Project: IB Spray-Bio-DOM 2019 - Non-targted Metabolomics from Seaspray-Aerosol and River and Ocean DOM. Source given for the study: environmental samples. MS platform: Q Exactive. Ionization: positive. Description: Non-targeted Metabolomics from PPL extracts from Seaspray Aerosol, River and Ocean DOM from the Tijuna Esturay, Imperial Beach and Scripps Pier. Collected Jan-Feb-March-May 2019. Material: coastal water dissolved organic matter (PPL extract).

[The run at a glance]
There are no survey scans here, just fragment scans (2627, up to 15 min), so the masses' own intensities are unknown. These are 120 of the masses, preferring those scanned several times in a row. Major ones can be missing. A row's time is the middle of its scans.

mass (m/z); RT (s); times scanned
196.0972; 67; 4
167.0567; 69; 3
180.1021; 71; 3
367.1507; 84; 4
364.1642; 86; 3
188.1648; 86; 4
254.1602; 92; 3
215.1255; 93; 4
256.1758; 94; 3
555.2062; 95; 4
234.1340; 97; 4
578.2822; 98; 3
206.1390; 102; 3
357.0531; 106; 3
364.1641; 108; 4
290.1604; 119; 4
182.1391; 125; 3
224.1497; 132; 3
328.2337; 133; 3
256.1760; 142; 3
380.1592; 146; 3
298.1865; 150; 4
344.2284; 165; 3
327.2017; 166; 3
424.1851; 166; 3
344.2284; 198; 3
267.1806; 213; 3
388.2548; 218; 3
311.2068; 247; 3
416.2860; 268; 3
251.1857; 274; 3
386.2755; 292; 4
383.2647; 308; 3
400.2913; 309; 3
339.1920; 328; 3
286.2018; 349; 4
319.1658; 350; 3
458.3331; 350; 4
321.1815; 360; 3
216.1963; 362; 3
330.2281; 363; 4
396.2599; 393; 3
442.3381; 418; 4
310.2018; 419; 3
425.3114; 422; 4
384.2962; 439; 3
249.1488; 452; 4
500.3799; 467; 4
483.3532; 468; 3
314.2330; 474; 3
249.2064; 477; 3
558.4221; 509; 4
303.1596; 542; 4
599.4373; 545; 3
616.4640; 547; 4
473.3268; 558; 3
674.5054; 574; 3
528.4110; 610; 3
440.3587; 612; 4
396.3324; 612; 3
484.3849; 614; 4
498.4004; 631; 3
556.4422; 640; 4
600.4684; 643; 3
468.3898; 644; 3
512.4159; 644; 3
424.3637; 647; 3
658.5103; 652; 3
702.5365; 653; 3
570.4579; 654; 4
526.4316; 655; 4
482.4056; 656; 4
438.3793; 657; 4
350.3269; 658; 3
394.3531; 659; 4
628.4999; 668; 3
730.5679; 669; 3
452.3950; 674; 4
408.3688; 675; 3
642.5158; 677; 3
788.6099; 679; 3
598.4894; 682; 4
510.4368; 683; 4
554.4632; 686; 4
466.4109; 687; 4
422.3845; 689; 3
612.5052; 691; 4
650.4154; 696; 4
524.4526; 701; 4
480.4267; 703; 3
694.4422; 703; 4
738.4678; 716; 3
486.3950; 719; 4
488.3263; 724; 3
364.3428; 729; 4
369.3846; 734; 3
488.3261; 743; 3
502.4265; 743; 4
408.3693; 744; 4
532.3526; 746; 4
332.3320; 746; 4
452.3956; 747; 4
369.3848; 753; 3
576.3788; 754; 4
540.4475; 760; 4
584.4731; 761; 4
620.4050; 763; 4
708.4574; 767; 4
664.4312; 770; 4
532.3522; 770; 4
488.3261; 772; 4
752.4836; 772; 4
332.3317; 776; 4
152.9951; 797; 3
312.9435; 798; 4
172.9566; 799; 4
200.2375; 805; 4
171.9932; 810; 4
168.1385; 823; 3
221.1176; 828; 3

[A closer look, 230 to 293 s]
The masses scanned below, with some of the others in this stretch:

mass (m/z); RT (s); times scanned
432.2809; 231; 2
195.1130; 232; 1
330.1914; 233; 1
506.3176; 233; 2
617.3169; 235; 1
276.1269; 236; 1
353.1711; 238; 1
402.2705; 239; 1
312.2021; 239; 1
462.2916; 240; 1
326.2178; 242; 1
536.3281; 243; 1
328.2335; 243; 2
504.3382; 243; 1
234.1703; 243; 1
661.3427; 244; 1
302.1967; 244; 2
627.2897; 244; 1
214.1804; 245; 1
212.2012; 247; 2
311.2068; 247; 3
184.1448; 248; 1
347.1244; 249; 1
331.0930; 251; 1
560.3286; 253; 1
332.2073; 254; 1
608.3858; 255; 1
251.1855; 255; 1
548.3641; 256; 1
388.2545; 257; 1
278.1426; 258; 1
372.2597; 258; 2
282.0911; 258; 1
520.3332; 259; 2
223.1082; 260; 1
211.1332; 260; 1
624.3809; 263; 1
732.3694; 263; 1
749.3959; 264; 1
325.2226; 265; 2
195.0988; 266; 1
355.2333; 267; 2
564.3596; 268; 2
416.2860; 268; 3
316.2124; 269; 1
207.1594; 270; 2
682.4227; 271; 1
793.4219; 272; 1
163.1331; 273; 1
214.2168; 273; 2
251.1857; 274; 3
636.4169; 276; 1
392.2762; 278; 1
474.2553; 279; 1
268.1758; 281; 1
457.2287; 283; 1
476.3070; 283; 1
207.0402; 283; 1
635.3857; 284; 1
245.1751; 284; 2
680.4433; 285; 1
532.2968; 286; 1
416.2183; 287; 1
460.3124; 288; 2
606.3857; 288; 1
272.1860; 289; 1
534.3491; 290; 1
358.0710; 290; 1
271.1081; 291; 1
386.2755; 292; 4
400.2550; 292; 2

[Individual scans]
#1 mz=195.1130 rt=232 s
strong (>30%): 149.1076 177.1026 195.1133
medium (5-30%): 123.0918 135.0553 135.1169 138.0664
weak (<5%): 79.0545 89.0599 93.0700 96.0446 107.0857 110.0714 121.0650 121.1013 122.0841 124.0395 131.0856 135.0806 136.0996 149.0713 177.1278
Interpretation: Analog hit: 2-Hydroxy-N-phenylpropanamide | CC(O)C(=O)Nc1ccccc1 | [M+H]+ | delta +29.0265 | +CH3N. Likely C10H14N2O2, observed as [M+H]+. Treat the relationship as a lead only.
Peak assignments:
- 195.1133 = C10H15N2O2+ (precursor)
- 177.1026 = C10H13N2O+ (H2O lost)
- 149.1076 = C9H13N2+ (CH2O2 lost)
- 149.0713 = C8H9N2O+ (C2H6O lost)
- 123.0918 = C7H11N2+ (C3H4O2 lost)
- 93.0700 = C7H9+

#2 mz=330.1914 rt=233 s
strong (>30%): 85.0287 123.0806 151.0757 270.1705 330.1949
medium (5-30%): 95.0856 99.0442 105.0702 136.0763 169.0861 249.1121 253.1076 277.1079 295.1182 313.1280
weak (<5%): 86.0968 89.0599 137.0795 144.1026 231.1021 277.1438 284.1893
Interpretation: CAR 9:2;O2, C16H27NO6, [M+H]+; acylcarnitine by its class-specific fragments.
Peak assignments:
- 330.1949 = C16H28NO6+ (precursor)
- 277.1438 = C16H21O4+ (2 H2O + NH3 lost)
- 270.1705 = C14H24NO4+ (C2H4O2 lost)
- 253.1076 = C13H17O5+
- 249.1121 = C14H17O4+
- 231.1021 = C14H15O3+
- 169.0861 = C9H13O3+
- 151.0757 = C9H11O2+
- 144.1026 = C7H14NO2+
- 136.0763 = C8H10NO+
- 123.0806 = C8H11O+
- 105.0702 = C8H9+
- 99.0442 = C5H7O2+
- 95.0856 = C7H11+
- 89.0599 = C4H9O2+
- 86.0968 = C5H12N+
- 85.0287 = C4H5O2+

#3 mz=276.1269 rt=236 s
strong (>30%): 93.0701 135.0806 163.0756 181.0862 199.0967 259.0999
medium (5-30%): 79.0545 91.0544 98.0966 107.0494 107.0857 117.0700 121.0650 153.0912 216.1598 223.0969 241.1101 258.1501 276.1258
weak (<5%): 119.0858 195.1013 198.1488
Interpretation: Ion formula C12H22NO4S+; adduct and structure open.
Peak assignments:
- 276.1258 = C12H22NO4S+ (precursor)
- 259.0999 = C12H19O4S+ (NH3 lost)
- 216.1598 = C11H22NO3+ (COS lost)
- 199.0967 = C10H15O4+ (C2H7NS lost)
- 198.1488 = C11H20NO2+ (CH2O2S lost)
- 195.1013 = C11H15O3+
- 181.0862 = C10H13O3+
- 163.0756 = C10H11O2+
- 153.0912 = C9H13O2+
- 135.0806 = C9H11O+
- 121.0650 = C8H9O+
- 119.0858 = C9H11+
- 117.0700 = C9H9+
- 107.0857 = C8H11+
- 107.0494 = C7H7O+
- 93.0701 = C7H9+
- 91.0544 = C7H7+
- 79.0545 = C6H7+

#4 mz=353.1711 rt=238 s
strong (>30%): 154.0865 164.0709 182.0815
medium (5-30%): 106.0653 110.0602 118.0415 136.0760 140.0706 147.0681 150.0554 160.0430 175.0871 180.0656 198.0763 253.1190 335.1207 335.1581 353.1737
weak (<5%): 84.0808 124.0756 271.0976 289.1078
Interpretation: Ion C17H25N2O6+; neutral C17H24N2O6, RDBE 7; structure open.
Peak assignments:
- 353.1737 = C17H25N2O6+ (precursor)
- 289.1078 = C16H17O5+
- 271.0976 = C16H15O4+
- 253.1190 = C12H17N2O4+
- 198.0763 = C9H12NO4+
- 182.0815 = C9H12NO3+
- 180.0656 = C9H10NO3+
- 175.0871 = C10H11N2O+
- 164.0709 = C9H10NO2+
- 154.0865 = C8H12NO2+
- 150.0554 = C8H8NO2+
- 140.0706 = C7H10NO2+
- 136.0760 = C8H10NO+
- 124.0756 = C7H10NO+
- 118.0415 = C8H6O+•
- 110.0602 = C6H8NO+
- 106.0653 = C7H8N+
- 84.0808 = C5H10N+

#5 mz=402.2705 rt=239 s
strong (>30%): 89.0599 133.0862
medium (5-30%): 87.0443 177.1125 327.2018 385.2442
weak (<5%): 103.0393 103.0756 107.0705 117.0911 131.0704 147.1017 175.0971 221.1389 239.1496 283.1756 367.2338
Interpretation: Ion C17H40NO9+, likely [M+NH4]+ of C17H36O9; structure open. Class: Organooxygen compounds.
Peak assignments:
- 385.2442 = C17H37O9+ (NH3 lost)
- 327.2018 = C14H31O8+ (C3H9NO lost)
- 177.1125 = C8H17O4+
- 131.0704 = C6H11O3+
- 89.0599 = C4H9O2+
- 87.0443 = C4H7O2+
Structure candidates for C17H36O9 [M+NH4]+, most likely first:
- 23% COCCOCCOCCOCCOCCOCCOCCOCCO
- 6% OCCOCCOCCOCCCOCCOCCOCCOCCO (in silico)
- 3% OCCOCCOCCCOCCOCCOCCOCCOCCO (in silico)
- 68% something else

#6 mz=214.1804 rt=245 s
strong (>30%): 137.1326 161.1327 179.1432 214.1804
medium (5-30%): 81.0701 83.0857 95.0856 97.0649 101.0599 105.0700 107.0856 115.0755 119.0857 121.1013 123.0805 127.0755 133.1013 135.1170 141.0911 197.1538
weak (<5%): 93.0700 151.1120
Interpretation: Ion formula C12H24NO2+; adduct and structure open.
Peak assignments:
- 214.1804 = C12H24NO2+ (precursor)
- 197.1538 = C12H21O2+ (NH3 lost)
- 179.1432 = C12H19O+ (H2O + NH3 lost)
- 161.1327 = C12H17+ (2 H2O + NH3 lost)
- 151.1120 = C10H15O+
- 141.0911 = C8H13O2+ (C4H11N lost)
- 137.1326 = C10H17+ (C2H7NO2 lost)
- 135.1170 = C10H15+
- 127.0755 = C7H11O2+ (C5H13N lost)
- 121.1013 = C9H13+
- 119.0857 = C9H11+
- 115.0755 = C6H11O2+ (C6H13N lost)
- 107.0856 = C8H11+
- 105.0700 = C8H9+
- 101.0599 = C5H9O2+
- 97.0649 = C6H9O+
- 95.0856 = C7H11+
- 83.0857 = C6H11+
- 81.0701 = C6H9+

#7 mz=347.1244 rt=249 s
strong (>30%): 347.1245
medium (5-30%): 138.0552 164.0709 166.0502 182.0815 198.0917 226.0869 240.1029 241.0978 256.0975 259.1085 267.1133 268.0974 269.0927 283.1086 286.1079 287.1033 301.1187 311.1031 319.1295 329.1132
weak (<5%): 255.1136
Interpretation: Ion C17H19N2O6+, likely [M+H]+ of C17H18N2O6; structure open.
Peak assignments:
- 347.1245 = C17H19N2O6+ (precursor)
- 329.1132 = C17H17N2O5+ (H2O lost)
- 319.1295 = C16H19N2O5+ (CO lost)
- 311.1031 = C17H15N2O4+ (2 H2O lost)
- 301.1187 = C16H17N2O4+ (CH2O2 lost)
- 287.1033 = C15H15N2O4+ (C2H4O2 lost)
- 286.1079 = C16H16NO4+ (CH3NO2 lost)
- 283.1086 = C16H15N2O3+ (CH2O2 + H2O lost)
- 269.0927 = C15H13N2O3+ (C2H6O3 lost)
- 268.0974 = C16H14NO3+ (CH5NO3 lost)
- 267.1133 = C16H15N2O2+ (CH4O4 lost)
- 259.1085 = C14H15N2O3+ (C3H4O3 lost)
- 256.0975 = C15H14NO3+ (C2H5NO3 lost)
- 255.1136 = C15H15N2O2+ (C2H4O4 lost)
- 241.0978 = C14H13N2O2+
- 240.1029 = C15H14NO2+
- 226.0869 = C14H12NO2+
- 198.0917 = C13H12NO+
- 182.0815 = C9H12NO3+
- 166.0502 = C8H8NO3+
- 164.0709 = C9H10NO2+
- 138.0552 = C7H8NO2+

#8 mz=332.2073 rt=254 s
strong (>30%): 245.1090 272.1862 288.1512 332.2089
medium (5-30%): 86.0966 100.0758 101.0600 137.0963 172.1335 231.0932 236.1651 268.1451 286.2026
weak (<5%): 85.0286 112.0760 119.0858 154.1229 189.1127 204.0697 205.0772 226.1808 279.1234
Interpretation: Tentative composition C16H30NO6+.
Peak assignments:
- 332.2089 = C16H30NO6+ (precursor)
- 286.2026 = C15H28NO4+ (CH2O2 lost)
- 272.1862 = C14H26NO4+ (C2H4O2 lost)
- 236.1651 = C14H22NO2+
- 172.1335 = C9H18NO2+
- 137.0963 = C9H13O+
- 101.0600 = C5H9O2+
- 100.0758 = C5H10NO+
- 86.0966 = C5H12N+
- 85.0286 = C4H5O2+

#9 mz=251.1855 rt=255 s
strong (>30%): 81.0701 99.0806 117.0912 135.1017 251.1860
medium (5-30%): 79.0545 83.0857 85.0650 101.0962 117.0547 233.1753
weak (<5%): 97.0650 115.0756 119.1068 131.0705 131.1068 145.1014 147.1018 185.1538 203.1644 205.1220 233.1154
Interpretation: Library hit: 2,2'-(Oxydimethanediyl)bis(2-ethylpropane-1,3-diol); C12H26O5; [M+H]+; C(CC)(CO)(CO)COCC(CC)(CO)CO.
Peak assignments:
- 251.1860 = C12H27O5+ (precursor)
- 233.1753 = C12H25O4+ (H2O lost)
- 203.1644 = C11H23O3+ (CH4O2 lost)
- 185.1538 = C11H21O2+
- 147.1018 = C7H15O3+ (*COCC(CC)(CO)CO)
- 135.1017 = C6H15O3+ (*OCC(CC)(CO)CO)
- 131.1068 = C7H15O2+
- 119.1068 = C6H15O2+ (*CC(CC)(CO)CO)
- 117.0912 = C6H13O2+ (*CC(CC)(CO)CO)
- 115.0756 = C6H11O2+
- 101.0962 = C6H13O+
- 99.0806 = C6H11O+
- 85.0650 = C5H9O+
- 83.0857 = C6H11+
- 81.0701 = C6H9+

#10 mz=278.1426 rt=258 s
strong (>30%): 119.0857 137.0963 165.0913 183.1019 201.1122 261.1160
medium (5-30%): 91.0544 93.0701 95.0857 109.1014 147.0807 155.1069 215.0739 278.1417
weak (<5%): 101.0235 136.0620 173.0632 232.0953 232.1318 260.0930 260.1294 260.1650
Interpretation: Ion C12H24NO4S+, likely [M+NH4]+ of C12H20O4S; structure open.
Peak assignments:
- 278.1417 = C12H24NO4S+ (precursor)
- 261.1160 = C12H21O4S+ (NH3 lost)
- 215.0739 = C10H15O3S+
- 201.1122 = C10H17O4+ (C2H7NS lost)
- 183.1019 = C10H15O3+
- 173.0632 = C8H13O2S+
- 165.0913 = C10H13O2+
- 155.1069 = C9H15O2+
- 147.0807 = C10H11O+
- 137.0963 = C9H13O+
- 119.0857 = C9H11+
- 109.1014 = C8H13+
- 95.0857 = C7H11+
- 93.0701 = C7H9+
- 91.0544 = C7H7+

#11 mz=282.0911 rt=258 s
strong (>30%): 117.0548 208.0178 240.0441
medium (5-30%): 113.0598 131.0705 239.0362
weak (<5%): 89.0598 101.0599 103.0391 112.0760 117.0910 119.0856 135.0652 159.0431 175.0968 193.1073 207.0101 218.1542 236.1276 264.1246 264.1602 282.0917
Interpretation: Tentative: Albendazole oxide (C12H15N3O3S, [M+H]+), CCC[S+]([O-])c1ccc2[nH]c(NC(=O)OC)nc2c1, or a close isomer. Compound class: Organoheterocyclic compounds > Benzimidazoles.
Peak assignments:
- 282.0917 = C12H16N3O3S+ (precursor)
- 240.0441 = C9H10N3O3S+ (C3H6 lost)
- 208.0178 = C8H6N3O2S+ (C4H10O lost)

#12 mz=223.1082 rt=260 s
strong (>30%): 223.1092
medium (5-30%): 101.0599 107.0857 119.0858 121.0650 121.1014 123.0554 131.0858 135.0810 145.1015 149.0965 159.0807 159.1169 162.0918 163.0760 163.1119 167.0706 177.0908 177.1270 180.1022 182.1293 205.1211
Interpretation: Tentative composition C11H15N2O3+. This spectrum alone may not be enough to confirm it.
Peak assignments:
- 223.1092 = C11H15N2O3+ (precursor)
- 180.1022 = C10H14NO2+ (HNCO lost)
- 167.0706 = C9H11O3+ (C2H4N2 lost)
- 163.0760 = C10H11O2+ (CH4N2O lost)
- 162.0918 = C10H12NO+ (CH3NO2 lost)
- 149.0965 = C10H13O+ (CH2N2O2 lost)
- 135.0810 = C9H11O+ (C2H4N2O2 lost)
- 131.0858 = C10H11+ (CH4N2O3 lost)
- 123.0554 = C6H7N2O+
- 121.1014 = C9H13+
- 121.0650 = C8H9O+
- 119.0858 = C9H11+
- 107.0857 = C8H11+
- 101.0599 = C5H9O2+
Structure candidates for C11H15N2O3 [M]+, most likely first:
- 45% 5-(3-carbamoylpyridin-1-ium-1-yl)pentanoic acid, NC(=O)c1ccc[n+](CCCCC(=O)O)c1
- 55% something else

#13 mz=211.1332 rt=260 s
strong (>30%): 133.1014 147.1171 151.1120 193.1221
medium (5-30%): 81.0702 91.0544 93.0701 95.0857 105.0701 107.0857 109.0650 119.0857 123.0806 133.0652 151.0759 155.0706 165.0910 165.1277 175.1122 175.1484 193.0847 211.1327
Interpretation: Tentative: Jasmonic acid (C12H18O3, [M+H]+), CCC=CCC1C(=O)CCC1CC(=O)O, or a close isomer. Belongs to Lipids and lipid-like molecules / Fatty Acyls.
Peak assignments:
- 211.1327 = C12H19O3+ (precursor)
- 193.1221 = C12H17O2+ (H2O lost)
- 175.1122 = C12H15O+ (2 H2O lost)
- 165.1277 = C11H17O+ (CH2O2 lost)
- 155.0706 = C8H11O3+ (C4H8 lost)
- 151.1120 = C10H15O+ (C2H4O2 lost)
- 151.0759 = C9H11O2+ (C3H8O lost)
- 147.1171 = C11H15+ (CH2O2 + H2O lost)
- 123.0806 = C8H11O+ (C4H8O2 lost)
- 119.0857 = C9H11+ (C3H8O3 lost)
- 109.0650 = C7H9O+
- 107.0857 = C8H11+
- 105.0701 = C8H9+
- 95.0857 = C7H11+
- 93.0701 = C7H9+
- 91.0544 = C7H7+
- 81.0702 = C6H9+

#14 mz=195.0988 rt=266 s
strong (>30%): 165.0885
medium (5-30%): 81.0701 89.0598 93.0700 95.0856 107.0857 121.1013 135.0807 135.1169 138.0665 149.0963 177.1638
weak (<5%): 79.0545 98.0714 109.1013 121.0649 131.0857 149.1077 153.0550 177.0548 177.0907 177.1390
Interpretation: Ranked ion formulas (unconfirmed): C7H11N6O+, score 0.15. Precursor loses CH2O to 165.0885. Fragments with one fitting formula: 138.0665 C6H8N3O+, 95.0856 C7H11+, 89.0598 C4H9O2+, 81.0701 C6H9+.

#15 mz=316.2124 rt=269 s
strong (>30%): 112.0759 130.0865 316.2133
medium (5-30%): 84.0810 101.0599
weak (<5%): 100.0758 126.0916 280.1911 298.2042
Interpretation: Ion C16H30NO5+, likely [M+H]+ of C16H29NO5; structure open.
Peak assignments:
- 316.2133 = C16H30NO5+ (precursor)
- 130.0865 = C6H12NO2+
- 112.0759 = C6H10NO+
- 101.0599 = C5H9O2+
- 84.0810 = C5H10N+

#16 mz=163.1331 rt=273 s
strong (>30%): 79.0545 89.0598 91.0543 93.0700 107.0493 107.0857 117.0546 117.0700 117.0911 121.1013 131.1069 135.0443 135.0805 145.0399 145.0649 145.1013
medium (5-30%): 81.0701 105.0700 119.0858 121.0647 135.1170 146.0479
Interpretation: Precursor loses CH4O to 131.1069, C2H6O to 117.0911. Fragments with one fitting formula: 131.1069 C7H15O2+, 117.0911 C6H13O2+, 89.0598 C4H9O2+. Commonly read as 89.0598 (polyethylene glycol unit), though other structures fit.

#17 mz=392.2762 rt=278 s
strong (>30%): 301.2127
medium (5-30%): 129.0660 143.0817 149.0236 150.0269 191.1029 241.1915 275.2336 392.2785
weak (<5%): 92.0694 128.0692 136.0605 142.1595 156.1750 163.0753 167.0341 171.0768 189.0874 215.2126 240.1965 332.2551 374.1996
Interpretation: Ranked ion formulas (unconfirmed): C18H38N3O6+, score 0.42. Precursor loses C3H9NO2 to 301.2127. Fragments with one fitting formula: 143.0817 C6H11N2O2+, 129.0660 C5H9N2O2+.

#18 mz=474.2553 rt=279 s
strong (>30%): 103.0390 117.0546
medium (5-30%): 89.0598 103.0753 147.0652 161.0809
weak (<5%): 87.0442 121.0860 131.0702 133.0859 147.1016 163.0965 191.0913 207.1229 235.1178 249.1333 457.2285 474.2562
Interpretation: Likely COC(=O)COCCOCCOCCOCCOCCOCCOCCOCC(=O)O (C19H36O12, [M+NH4]+). Class: Carboxylic acids and derivatives.
Peak assignments:
- 474.2562 = C19H40NO12+ (precursor)
- 161.0809 = C7H13O4+ (*CCOCCOCC(=O)OC)
- 147.0652 = C6H11O4+
- 117.0546 = C5H9O3+ (*CCOCC(=O)OC)
- 103.0753 = C5H11O2+
- 103.0390 = C4H7O3+
- 89.0598 = C4H9O2+
- 87.0442 = C4H7O2+
Structure candidates for C19H36O12 [M+NH4]+, most likely first:
- 72% COC(=O)COCCOCCOCCOCCOCCOCCOCCOCC(=O)O
- 28% something else

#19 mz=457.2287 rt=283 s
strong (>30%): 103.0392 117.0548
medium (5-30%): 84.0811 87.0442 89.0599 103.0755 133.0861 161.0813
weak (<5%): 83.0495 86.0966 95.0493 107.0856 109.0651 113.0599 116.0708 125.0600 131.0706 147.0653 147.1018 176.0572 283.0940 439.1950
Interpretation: Elutes with scan 18, and together they fit one molecule, C19H36O12, as [M+NH4]+ there and [M+H]+ here. Tentatively COC(=O)COCCOCCOCCOCCOCCOCCOCCOCC(=O)O or a related isomer (C19H36O12, [M+H]+). Class: Carboxylic acids and derivatives.
Peak assignments:
- 161.0813 = C7H13O4+
- 147.0653 = C6H11O4+
- 117.0548 = C5H9O3+
- 103.0755 = C5H11O2+
- 103.0392 = C4H7O3+
- 89.0599 = C4H9O2+
- 87.0442 = C4H7O2+
Structure candidates for C19H36O12 [M+H]+, most likely first:
- 40% COC(=O)COCCOCCOCCOCCOCCOCCOCCOCC(=O)O
- 60% something else

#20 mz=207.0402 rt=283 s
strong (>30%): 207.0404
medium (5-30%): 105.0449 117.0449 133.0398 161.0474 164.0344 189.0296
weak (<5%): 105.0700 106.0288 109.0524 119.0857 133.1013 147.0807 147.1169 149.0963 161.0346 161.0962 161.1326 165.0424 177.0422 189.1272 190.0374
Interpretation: Ion C9H7N2O4+, likely [M+H]+ of C9H6N2O4; structure open.
Peak assignments:
- 207.0404 = C9H7N2O4+ (precursor)
- 189.0296 = C9H5N2O3+ (H2O lost)
- 164.0344 = C8H6NO3+ (HNCO lost)
- 161.0346 = C8H5N2O2+ (CH2O2 lost)
- 133.0398 = C7H5N2O+ (C2H2O3 lost)
- 117.0449 = C7H5N2+ (C2H2O4 lost)
- 109.0524 = C6H7NO+•
- 106.0288 = C6H4NO+
- 105.0449 = C6H5N2+

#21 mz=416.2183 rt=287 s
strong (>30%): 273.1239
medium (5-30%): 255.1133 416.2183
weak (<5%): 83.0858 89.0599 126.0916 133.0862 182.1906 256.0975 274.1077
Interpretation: Tentative composition C22H30N3O5+.
Peak assignments:
- 416.2183 = C22H30N3O5+ (precursor)
- 273.1239 = C15H17N2O3+
- 255.1133 = C15H15N2O2+
- 126.0916 = C7H12NO+

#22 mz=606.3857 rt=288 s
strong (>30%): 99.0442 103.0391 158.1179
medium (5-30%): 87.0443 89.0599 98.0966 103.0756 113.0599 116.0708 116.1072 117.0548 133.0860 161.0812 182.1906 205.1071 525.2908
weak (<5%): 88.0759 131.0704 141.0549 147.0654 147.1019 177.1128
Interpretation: Ranked ion formulas (unconfirmed): C30H56NO11+, score 0.64. Assuming C30H56NO11+: peaks explained: 205.1071 C9H17O5+, 182.1906 C12H24N+, 161.0812 C7H13O4+, 158.1179 C8H16NO2+, 117.0548 C5H9O3+, 113.0599 C6H9O2+, 103.0756 C5H11O2+, 103.0391 C4H7O3+, 99.0442 C5H7O2+, 89.0599 C4H9O2+, 87.0443 C4H7O2+.

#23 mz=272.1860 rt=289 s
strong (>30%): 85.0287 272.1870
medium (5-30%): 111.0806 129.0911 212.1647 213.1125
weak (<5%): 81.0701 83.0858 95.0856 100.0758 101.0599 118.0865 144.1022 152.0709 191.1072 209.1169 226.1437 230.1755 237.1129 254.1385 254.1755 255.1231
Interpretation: Fragments are those of a acylcarnitine. Mass fits CAR 7:1, C14H25NO4, as [M+H]+.
Peak assignments:
- 272.1870 = C14H26NO4+ (precursor)
- 213.1125 = C11H17O4+ (C3H9N lost)
- 212.1647 = C12H22NO2+ (C2H4O2 lost)
- 129.0911 = C7H13O2+
- 111.0806 = C7H11O+
- 85.0287 = C4H5O2+

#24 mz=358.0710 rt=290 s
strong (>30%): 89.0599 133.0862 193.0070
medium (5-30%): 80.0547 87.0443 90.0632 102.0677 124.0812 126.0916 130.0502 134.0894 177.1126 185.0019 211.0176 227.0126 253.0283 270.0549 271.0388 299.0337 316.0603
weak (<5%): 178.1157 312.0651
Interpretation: Ion C13H16N3O7S+; neutral C13H15N3O7S, RDBE 8; structure open.
Peak assignments:
- 316.0603 = C11H14N3O6S+ (C2H2O lost)
- 312.0651 = C12H14N3O5S+ (CH2O2 lost)
- 299.0337 = C11H11N2O6S+ (C2H5NO lost)
- 271.0388 = C10H11N2O5S+ (C3H5NO2 lost)
- 270.0549 = C10H12N3O4S+ (C3H4O3 lost)
- 253.0283 = C10H9N2O4S+
- 227.0126 = C8H7N2O4S+
- 211.0176 = C8H7N2O3S+
- 193.0070 = C8H5N2O2S+
- 185.0019 = C6H5N2O3S+
- 130.0502 = C5H8NO3+
- 126.0916 = C7H12NO+
- 89.0599 = C4H9O2+
- 87.0443 = C4H7O2+

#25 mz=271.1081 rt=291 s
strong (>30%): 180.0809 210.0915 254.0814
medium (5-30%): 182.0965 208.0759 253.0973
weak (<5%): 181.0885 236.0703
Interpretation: [M+H]+ of 10,11-Dihydro-10,11-dihydroxycarbamazepine (C15H14N2O3); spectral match. NC(=O)N1c2ccccc2C(O)C(O)c2ccccc21. (Benzazepines).
Peak assignments:
- 254.0814 = C15H12NO3+ (NH3 lost)
- 253.0973 = C15H13N2O2+ (H2O lost)
- 236.0703 = C15H10NO2+ (H2O + NH3 lost)
- 210.0915 = C14H12NO+ (CH3NO2 lost)
- 208.0759 = C14H10NO+ (CH5NO2 lost)
- 182.0965 = C13H12N+ (C2H3NO3 lost)
- 180.0809 = C13H10N+ (C2H5NO3 lost)

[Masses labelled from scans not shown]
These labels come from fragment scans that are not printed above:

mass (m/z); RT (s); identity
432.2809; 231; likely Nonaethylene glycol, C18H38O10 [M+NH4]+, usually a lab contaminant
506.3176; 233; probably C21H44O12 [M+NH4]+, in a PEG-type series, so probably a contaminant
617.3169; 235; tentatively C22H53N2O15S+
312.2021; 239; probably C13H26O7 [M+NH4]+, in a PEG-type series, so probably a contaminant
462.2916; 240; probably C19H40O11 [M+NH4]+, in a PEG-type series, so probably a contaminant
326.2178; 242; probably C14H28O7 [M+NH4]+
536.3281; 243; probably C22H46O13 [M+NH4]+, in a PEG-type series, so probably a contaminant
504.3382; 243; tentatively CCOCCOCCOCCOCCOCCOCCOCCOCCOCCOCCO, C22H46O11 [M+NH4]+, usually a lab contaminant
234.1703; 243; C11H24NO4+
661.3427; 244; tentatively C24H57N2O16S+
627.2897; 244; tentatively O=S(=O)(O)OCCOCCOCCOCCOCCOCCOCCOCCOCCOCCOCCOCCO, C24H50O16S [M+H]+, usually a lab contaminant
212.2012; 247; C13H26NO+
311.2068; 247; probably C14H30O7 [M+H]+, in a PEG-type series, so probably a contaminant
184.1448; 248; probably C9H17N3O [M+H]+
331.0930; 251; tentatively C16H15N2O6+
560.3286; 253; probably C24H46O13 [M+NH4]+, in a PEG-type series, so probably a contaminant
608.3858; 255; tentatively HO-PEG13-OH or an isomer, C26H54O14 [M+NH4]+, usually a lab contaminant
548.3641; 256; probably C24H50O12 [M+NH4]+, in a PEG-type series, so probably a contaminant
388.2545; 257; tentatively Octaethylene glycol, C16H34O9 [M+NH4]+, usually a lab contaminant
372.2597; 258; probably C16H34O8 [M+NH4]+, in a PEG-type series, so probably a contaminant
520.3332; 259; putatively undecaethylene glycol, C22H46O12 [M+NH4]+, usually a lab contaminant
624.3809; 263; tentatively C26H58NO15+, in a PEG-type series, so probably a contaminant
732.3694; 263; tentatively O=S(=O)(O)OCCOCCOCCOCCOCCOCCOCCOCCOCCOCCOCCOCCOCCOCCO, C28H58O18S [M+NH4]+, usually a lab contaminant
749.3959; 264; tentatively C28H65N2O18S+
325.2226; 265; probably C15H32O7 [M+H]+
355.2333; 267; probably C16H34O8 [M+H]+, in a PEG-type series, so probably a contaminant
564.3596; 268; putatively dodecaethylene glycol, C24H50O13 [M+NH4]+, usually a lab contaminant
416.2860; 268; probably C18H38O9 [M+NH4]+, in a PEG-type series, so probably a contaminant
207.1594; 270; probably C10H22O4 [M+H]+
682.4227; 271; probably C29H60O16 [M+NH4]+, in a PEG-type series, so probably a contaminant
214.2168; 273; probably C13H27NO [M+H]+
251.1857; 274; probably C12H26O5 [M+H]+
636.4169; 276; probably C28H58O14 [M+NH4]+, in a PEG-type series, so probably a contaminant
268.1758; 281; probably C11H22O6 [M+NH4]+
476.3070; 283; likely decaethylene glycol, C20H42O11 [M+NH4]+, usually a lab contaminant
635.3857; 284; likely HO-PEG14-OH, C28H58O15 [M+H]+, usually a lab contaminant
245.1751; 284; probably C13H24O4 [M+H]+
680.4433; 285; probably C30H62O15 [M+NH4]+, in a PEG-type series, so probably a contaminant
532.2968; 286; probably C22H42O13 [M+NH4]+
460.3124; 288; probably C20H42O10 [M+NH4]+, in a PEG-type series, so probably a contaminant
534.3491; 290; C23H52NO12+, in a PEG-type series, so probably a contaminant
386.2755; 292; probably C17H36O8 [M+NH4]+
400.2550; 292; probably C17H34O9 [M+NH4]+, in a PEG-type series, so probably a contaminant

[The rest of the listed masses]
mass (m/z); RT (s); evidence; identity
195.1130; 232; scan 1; probably C10H14N2O2 [M+H]+
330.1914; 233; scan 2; CAR 9:2;O2, C16H27NO6 [M+H]+
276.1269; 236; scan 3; C12H22NO4S+
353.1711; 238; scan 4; C17H25N2O6+
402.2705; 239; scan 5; probably C17H36O9 [M+NH4]+, in a PEG-type series, so probably a contaminant
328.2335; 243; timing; probably [M+NH4]+ of the molecule that gives 311.2068 (C14H30O7), in a PEG-type series, so probably a contaminant
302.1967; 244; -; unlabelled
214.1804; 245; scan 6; C12H24NO2+
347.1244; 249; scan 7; probably C17H18N2O6 [M+H]+
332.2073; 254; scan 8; tentatively C16H30NO6+
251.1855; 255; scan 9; putatively 2,2'-(Oxydimethanediyl)bis(2-ethylpropane-1,3-diol), C12H26O5 [M+H]+, usually a lab contaminant
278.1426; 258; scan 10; probably C12H20O4S [M+NH4]+
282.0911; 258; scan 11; tentatively Albendazole oxide or an isomer, C12H15N3O3S [M+H]+
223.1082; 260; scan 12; tentatively C11H15N2O3+
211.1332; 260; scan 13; tentatively Jasmonic acid or an isomer, C12H18O3 [M+H]+
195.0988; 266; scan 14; unlabelled
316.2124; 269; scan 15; probably C16H29NO5 [M+H]+
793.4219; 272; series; probably a PEG-type polymer or detergent, one of a series 44.026 Da apart in neutral mass
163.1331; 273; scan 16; unlabelled
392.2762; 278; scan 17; unlabelled
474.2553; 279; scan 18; likely COC(=O)COCCOCCOCCOCCOCCOCCOCCOCC(=O)O, C19H36O12 [M+NH4]+, usually a lab contaminant
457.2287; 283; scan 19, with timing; probably [M+H]+ of the molecule that gives 474.2553 (likely COC(=O)COCCOCCOCCOCCOCCOCCOCCOCC(=O)O), usually a lab contaminant
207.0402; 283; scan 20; probably C9H6N2O4 [M+H]+
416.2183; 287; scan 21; tentatively C22H30N3O5+
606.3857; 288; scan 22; unlabelled
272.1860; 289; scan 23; CAR 7:1, C14H25NO4 [M+H]+
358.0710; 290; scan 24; C13H16N3O7S+
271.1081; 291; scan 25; putatively 10,11-Dihydro-10,11-dihydroxycarbamazepine, C15H14N2O3 [M+H]+

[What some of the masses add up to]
- At 247 s, 2 masses probably come from one molecule, C14H30O7, in a PEG-type series, so probably a contaminant: 311.2068 [M+H]+ and 328.2335 [M+NH4]+.
- At 279 s, 2 masses probably come from one molecule, likely COC(=O)COCCOCCOCCOCCOCCOCCOCCOCC(=O)O (C19H36O12), usually a lab contaminant: 474.2553 [M+NH4]+ and 457.2287 [M+H]+.